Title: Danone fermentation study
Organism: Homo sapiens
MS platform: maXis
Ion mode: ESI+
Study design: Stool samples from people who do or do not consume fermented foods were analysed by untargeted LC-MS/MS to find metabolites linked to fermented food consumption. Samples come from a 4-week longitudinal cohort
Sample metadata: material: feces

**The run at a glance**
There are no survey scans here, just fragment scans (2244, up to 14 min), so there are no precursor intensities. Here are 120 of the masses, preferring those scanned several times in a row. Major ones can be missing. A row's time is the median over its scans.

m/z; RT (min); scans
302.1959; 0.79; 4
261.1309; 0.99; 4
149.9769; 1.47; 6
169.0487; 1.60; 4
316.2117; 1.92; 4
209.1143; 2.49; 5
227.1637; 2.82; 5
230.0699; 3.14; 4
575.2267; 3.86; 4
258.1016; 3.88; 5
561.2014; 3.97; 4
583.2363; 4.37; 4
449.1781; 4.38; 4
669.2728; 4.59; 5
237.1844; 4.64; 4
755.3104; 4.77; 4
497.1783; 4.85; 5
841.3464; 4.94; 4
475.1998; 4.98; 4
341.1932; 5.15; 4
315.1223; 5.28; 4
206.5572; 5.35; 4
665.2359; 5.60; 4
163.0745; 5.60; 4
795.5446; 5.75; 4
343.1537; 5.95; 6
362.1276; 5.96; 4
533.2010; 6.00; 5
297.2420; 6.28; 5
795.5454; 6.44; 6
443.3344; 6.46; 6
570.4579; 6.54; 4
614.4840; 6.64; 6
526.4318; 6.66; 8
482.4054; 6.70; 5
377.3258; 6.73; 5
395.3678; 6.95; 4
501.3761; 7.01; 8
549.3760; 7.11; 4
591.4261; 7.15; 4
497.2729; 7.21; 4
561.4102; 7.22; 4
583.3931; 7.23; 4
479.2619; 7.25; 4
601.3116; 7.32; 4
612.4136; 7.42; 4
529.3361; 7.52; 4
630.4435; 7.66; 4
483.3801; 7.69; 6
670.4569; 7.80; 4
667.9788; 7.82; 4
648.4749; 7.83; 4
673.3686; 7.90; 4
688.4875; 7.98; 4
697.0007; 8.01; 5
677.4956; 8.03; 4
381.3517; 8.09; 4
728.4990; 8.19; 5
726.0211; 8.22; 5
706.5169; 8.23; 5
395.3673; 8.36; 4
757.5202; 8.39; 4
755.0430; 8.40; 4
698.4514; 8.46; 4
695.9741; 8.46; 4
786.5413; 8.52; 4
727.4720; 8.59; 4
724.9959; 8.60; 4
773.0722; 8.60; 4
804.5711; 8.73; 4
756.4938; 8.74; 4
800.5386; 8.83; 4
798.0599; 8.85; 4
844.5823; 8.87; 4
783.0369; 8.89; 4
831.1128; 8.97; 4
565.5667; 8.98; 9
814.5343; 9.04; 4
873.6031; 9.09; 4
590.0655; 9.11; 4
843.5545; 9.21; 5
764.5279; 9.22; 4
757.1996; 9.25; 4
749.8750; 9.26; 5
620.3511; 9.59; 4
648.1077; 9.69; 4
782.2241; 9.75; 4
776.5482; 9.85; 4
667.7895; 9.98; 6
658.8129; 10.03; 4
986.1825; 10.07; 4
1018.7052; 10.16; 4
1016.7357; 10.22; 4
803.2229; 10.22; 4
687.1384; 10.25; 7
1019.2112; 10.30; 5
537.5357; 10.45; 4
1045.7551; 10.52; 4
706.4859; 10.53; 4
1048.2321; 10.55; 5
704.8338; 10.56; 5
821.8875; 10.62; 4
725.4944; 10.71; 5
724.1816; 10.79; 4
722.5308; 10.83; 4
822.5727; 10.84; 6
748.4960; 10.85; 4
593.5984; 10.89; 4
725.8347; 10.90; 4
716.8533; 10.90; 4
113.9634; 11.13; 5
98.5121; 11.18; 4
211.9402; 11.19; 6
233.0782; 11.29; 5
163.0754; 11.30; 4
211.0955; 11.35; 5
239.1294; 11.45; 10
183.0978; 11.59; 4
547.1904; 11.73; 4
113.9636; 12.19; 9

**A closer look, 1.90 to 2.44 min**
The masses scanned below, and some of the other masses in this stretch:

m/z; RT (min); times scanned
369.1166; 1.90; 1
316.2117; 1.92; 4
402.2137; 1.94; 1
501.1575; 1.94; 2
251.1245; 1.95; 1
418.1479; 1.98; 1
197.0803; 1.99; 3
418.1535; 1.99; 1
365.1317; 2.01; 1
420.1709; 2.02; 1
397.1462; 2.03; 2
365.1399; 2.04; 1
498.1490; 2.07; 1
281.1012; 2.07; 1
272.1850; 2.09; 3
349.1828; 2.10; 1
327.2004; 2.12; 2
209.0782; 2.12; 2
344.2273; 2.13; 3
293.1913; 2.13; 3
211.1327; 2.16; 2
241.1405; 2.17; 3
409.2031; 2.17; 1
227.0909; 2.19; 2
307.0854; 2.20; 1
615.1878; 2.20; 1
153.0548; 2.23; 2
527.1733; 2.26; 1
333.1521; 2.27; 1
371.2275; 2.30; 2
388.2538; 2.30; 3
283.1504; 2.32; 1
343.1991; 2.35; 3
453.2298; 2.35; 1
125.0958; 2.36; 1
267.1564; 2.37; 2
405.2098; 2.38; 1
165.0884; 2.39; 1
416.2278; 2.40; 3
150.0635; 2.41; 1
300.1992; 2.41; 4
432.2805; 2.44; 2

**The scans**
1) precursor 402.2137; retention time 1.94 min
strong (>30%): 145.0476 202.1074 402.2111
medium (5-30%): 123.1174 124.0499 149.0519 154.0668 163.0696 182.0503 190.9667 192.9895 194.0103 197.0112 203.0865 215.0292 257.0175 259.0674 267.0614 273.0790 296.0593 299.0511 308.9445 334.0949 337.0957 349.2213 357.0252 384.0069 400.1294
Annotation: Tentative composition C20H28N5O4+.
Peaks: 123.1174 = C9H15+; 124.0499 = C5H6N3O+; 402.2111 = C20H28N5O4+ precursor

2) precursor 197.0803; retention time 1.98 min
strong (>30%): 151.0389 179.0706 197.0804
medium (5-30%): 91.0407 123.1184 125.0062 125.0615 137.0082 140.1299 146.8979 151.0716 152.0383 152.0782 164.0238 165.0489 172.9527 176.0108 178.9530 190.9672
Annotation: Ion C10H13O4+, likely [M+H]+ of C10H12O4; structure open. Likely class: Organooxygen compounds. A better scan would help confirm this.
Peaks: 151.0389 = C8H7O3+ loss of C2H6O; 179.0706 = C10H11O3+ loss of H2O; 197.0804 = C10H13O4+ precursor
Chance of each structure for C10H12O4 [M+H]+: beta-Hydroxypropiovanillone, COc1cc(C(=O)CCO)ccc1O 0.11; something else 0.89

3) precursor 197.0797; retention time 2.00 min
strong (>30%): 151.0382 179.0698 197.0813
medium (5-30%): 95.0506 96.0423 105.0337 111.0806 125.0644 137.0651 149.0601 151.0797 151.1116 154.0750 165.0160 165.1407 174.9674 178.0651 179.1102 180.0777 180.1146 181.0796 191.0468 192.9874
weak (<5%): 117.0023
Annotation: Ion formula C10H13O4+; adduct and structure open. A better scan would help confirm this.

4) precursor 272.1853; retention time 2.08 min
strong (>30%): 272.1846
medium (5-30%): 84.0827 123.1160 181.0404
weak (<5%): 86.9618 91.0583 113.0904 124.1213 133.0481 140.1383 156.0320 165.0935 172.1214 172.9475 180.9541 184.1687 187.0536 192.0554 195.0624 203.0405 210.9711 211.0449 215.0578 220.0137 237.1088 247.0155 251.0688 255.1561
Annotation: Tentative composition C14H26NO4+. A better scan would help confirm this.

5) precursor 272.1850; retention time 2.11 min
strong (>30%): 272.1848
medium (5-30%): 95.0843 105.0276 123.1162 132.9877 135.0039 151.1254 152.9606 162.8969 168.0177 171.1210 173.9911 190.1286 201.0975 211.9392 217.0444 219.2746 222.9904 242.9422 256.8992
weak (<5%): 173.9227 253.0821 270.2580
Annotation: Tentative composition C14H26NO4+. A better scan would help confirm this.

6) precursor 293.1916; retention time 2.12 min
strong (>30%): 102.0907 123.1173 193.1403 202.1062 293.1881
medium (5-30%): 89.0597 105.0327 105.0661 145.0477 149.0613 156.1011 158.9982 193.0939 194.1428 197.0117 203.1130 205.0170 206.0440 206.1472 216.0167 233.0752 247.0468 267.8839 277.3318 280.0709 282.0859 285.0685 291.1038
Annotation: Low-mass fragments fit 123.1173 C9H15+, 89.0597 C4H9O2+. No formula scored well. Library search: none.

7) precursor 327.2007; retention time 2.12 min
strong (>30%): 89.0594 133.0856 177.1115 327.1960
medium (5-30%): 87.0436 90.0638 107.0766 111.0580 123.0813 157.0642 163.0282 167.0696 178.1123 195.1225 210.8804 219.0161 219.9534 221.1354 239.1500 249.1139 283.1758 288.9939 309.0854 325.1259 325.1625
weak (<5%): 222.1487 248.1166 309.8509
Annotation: Tentative formulas, best first: C14H31O8+ 0.71. Top candidate: [M+H]+ of C14H30O8. If C14H31O8+: assigned product ions: 283.1758 C12H27O7+, 239.1500 C10H23O6+, 195.1225 C8H19O5+, 177.1115 C8H17O4+, 167.0696 C9H11O3+, 157.0642 C11H9O+, 133.0856 C6H13O3+, 89.0594 C4H9O2+, 87.0436 C4H7O2+. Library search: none.

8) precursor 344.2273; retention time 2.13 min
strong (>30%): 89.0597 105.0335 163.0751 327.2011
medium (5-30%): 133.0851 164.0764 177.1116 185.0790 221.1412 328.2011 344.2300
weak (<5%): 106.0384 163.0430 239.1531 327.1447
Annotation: Likely heptaethylene glycol, OCCOCCOCCOCCOCCOCCOCCO (C14H30O8, [M+NH4]+). Likely class: Organooxygen compounds.
Peaks: 89.0597 = C4H9O2+ (piece *CCOCCO); 105.0335 = C7H5O+; 133.0851 = C6H13O3+ (piece *CCOCCOCCO); 163.0751 = C10H11O2+; 177.1116 = C8H17O4+ (piece *CCOCCOCCOCCO); 327.2011 = C14H31O8+ loss of NH3; 344.2300 = C14H34NO8+ precursor
Chance of each structure for C14H30O8 [M+NH4]+: heptaethylene glycol, OCCOCCOCCOCCOCCOCCOCCO 0.85; something else 0.15

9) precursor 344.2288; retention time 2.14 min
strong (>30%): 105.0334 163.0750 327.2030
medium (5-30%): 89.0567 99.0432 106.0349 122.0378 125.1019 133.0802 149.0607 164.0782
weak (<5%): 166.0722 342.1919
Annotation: [M+NH4]+ of C14H30O8; best candidate, uncertain: heptaethylene glycol, OCCOCCOCCOCCOCCOCCOCCO. A better scan would help confirm this.
Peaks: 99.0432 = C5H7O2+; 105.0334 = C7H5O+; 163.0750 = C10H11O2+
Chance of each structure for C14H30O8 [M+NH4]+: heptaethylene glycol, OCCOCCOCCOCCOCCOCCOCCO 0.52; something else 0.48

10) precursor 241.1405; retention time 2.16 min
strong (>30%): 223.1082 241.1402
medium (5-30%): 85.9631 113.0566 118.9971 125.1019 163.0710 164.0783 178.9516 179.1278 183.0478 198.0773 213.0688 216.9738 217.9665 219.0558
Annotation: Tentative composition C11H22NaO4+. A better scan would help confirm this.

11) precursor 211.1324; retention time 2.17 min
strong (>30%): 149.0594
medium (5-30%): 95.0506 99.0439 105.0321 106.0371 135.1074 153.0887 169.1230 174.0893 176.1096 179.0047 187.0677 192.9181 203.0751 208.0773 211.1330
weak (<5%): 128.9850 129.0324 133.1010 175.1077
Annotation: Ion C12H19O3+, likely [M+H]+ of C12H18O3; structure open. A better scan would help confirm this.
Peaks: 99.0439 = C5H7O2+; 133.1010 = C10H13+ loss of C2H6O3; 149.0594 = C9H9O2+; 169.1230 = C10H17O2+ loss of C2H2O; 211.1330 = C12H19O3+ precursor

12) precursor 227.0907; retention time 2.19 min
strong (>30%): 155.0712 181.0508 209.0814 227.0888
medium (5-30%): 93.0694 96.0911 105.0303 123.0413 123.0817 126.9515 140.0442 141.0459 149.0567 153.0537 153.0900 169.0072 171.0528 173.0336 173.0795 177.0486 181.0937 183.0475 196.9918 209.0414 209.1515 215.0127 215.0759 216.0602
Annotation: Precursor loses C2H2O3 to 153.0900. Low-mass fragments fit 93.0694 C7H9+. No formula scored well. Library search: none.

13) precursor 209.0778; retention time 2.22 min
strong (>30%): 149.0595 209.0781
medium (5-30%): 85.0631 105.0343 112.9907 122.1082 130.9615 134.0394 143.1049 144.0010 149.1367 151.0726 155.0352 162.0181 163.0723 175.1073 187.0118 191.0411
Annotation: Tentative composition C9H14NaO4+. A better scan would help confirm this.

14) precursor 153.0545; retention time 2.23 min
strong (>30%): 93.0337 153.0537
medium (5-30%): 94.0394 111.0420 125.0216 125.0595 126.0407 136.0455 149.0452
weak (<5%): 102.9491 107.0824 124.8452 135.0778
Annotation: Ion formula C8H9O3+; adduct and structure open. A better scan would help confirm this.

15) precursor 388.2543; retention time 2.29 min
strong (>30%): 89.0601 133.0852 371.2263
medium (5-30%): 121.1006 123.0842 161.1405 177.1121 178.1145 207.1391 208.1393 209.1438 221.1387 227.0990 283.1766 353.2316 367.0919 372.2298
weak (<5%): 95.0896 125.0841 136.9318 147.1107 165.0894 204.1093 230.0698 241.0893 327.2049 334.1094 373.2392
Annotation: Likely Octaethylene glycol, OCCOCCOCCOCCOCCOCCOCCOCCO (C16H34O9, [M+NH4]+).
Peaks: 89.0601 = C4H9O2+ (piece *CCOCCO); 121.1006 = C9H13+; 133.0852 = C6H13O3+ (piece *CCOCCOCCO); 177.1121 = C8H17O4+ (piece *CCOCCOCCOCCO); 371.2263 = C16H35O9+ loss of NH3
Chance of each structure for C16H34O9 [M+NH4]+: Octaethylene glycol, OCCOCCOCCOCCOCCOCCOCCOCCO 0.83; something else 0.17

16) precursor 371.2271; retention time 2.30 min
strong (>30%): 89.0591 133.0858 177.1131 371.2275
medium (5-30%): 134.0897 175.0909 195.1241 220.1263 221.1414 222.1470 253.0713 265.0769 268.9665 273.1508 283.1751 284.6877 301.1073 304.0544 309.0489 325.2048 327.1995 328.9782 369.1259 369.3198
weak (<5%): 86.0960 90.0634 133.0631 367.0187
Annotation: Appears at about the same time as scan 15, and together they fit one molecule, C16H34O9, as [M+NH4]+ there and [M+H]+ here. So this ion is probably C16H35O9+.
Peaks: 89.0591 = C4H9O2+; 133.0858 = C6H13O3+; 283.1751 = C12H27O7+ loss of C4H8O2; 327.1995 = C14H31O8+ loss of C2H4O; 371.2275 = C16H35O9+ precursor

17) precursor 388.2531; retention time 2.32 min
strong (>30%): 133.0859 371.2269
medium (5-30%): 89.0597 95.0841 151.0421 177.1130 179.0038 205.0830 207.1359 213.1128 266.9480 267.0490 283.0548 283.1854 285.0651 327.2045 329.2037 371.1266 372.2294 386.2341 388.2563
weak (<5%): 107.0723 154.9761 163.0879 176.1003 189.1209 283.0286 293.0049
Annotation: Likely Octaethylene glycol, OCCOCCOCCOCCOCCOCCOCCOCCO (C16H34O9, [M+NH4]+).
Peaks: 89.0597 = C4H9O2+ (piece *CCOCCO); 133.0859 = C6H13O3+ (piece *CCOCCOCCO); 213.1128 = C11H17O4+; 371.2269 = C16H35O9+ loss of NH3; 388.2563 = C16H38NO9+ precursor
Chance of each structure for C16H34O9 [M+NH4]+: Octaethylene glycol, OCCOCCOCCOCCOCCOCCOCCOCCO 0.83; something else 0.17

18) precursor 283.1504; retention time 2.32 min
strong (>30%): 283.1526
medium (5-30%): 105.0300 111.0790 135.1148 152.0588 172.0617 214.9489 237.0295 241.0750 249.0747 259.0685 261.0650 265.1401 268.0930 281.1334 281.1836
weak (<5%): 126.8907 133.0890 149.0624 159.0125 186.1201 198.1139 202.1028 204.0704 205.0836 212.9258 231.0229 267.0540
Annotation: Precursor loses H2O to 265.1401. No formula scored well. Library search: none.

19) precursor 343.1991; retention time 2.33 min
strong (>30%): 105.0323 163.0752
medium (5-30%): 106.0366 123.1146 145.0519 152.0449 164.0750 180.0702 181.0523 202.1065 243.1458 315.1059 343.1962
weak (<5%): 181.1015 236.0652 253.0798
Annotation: Ion C20H27N2O3+, likely [M+H]+ of C20H26N2O3; structure open. A better scan would help confirm this.
Peaks: 145.0519 = C9H7NO+•; 163.0752 = C10H11O2+; 181.1015 = C14H13+

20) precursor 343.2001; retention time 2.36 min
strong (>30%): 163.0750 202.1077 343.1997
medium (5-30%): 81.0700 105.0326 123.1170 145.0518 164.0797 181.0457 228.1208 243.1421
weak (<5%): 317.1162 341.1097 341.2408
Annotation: Ion C20H27N2O3+, likely [M+H]+ of C20H26N2O3; structure open. A better scan would help confirm this.
Peaks: 81.0700 = C6H9+; 105.0326 = C7H5O+; 123.1170 = C9H15+; 163.0750 = C10H11O2+; 343.1997 = C20H27N2O3+ precursor

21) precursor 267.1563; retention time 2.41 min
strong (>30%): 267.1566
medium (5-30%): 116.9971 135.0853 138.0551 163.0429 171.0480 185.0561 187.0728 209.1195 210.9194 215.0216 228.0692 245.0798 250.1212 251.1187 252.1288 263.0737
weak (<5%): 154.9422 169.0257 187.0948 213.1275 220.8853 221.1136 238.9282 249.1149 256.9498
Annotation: Tentative composition C13H24NaO4+. A better scan would help confirm this.

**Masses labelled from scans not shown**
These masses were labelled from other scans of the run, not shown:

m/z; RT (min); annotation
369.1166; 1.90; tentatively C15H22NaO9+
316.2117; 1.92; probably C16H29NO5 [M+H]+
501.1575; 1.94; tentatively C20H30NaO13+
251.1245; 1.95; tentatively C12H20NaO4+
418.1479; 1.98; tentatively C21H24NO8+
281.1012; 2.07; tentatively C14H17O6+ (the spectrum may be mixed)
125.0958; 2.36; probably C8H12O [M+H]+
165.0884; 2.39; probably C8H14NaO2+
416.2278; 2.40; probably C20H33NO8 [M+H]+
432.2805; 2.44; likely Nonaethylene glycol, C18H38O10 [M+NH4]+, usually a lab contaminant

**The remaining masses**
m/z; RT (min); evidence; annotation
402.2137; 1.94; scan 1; tentatively C20H28N5O4+
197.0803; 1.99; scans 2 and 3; probably C10H12O4 [M+H]+
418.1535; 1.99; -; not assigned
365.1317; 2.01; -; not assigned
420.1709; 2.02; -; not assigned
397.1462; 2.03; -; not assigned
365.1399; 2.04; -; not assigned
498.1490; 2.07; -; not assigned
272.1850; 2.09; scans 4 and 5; tentatively C14H26NO4+
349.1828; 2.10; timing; probably [M+Na]+ of the molecule that gives 344.2273 (likely heptaethylene glycol), usually a lab contaminant
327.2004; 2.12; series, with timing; probably [M+H]+ of the molecule that gives 344.2273 (likely heptaethylene glycol), usually a lab contaminant
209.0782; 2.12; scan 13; tentatively C9H14NaO4+
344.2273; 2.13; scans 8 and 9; likely heptaethylene glycol, C14H30O8 [M+NH4]+, usually a lab contaminant
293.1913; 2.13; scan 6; not assigned
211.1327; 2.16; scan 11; probably C12H18O3 [M+H]+
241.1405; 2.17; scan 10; tentatively C11H22NaO4+
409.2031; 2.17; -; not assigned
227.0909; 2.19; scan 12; not assigned
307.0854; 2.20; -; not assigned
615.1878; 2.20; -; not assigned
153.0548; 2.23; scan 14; probably C8H9O3+
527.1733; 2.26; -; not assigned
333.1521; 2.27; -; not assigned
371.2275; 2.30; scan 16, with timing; probably [M+H]+ of the molecule that gives 388.2538 (likely Octaethylene glycol), usually a lab contaminant
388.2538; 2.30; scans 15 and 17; likely Octaethylene glycol, C16H34O9 [M+NH4]+, usually a lab contaminant
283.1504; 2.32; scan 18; not assigned
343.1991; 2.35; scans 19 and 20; probably C20H26N2O3 [M+H]+
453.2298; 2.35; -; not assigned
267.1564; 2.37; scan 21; tentatively C13H24NaO4+
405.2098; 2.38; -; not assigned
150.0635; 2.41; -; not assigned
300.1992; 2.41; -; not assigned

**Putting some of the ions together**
- At 2.13 min, 3 masses probably come from one molecule, likely heptaethylene glycol (C14H30O8), usually a lab contaminant: 344.2273 [M+NH4]+, 327.2004 [M+H]+ and 349.1828 [M+Na]+.
- At 2.30 min, 2 masses probably come from one molecule, likely Octaethylene glycol (C16H34O9), usually a lab contaminant: 388.2538 [M+NH4]+ and 371.2275 [M+H]+.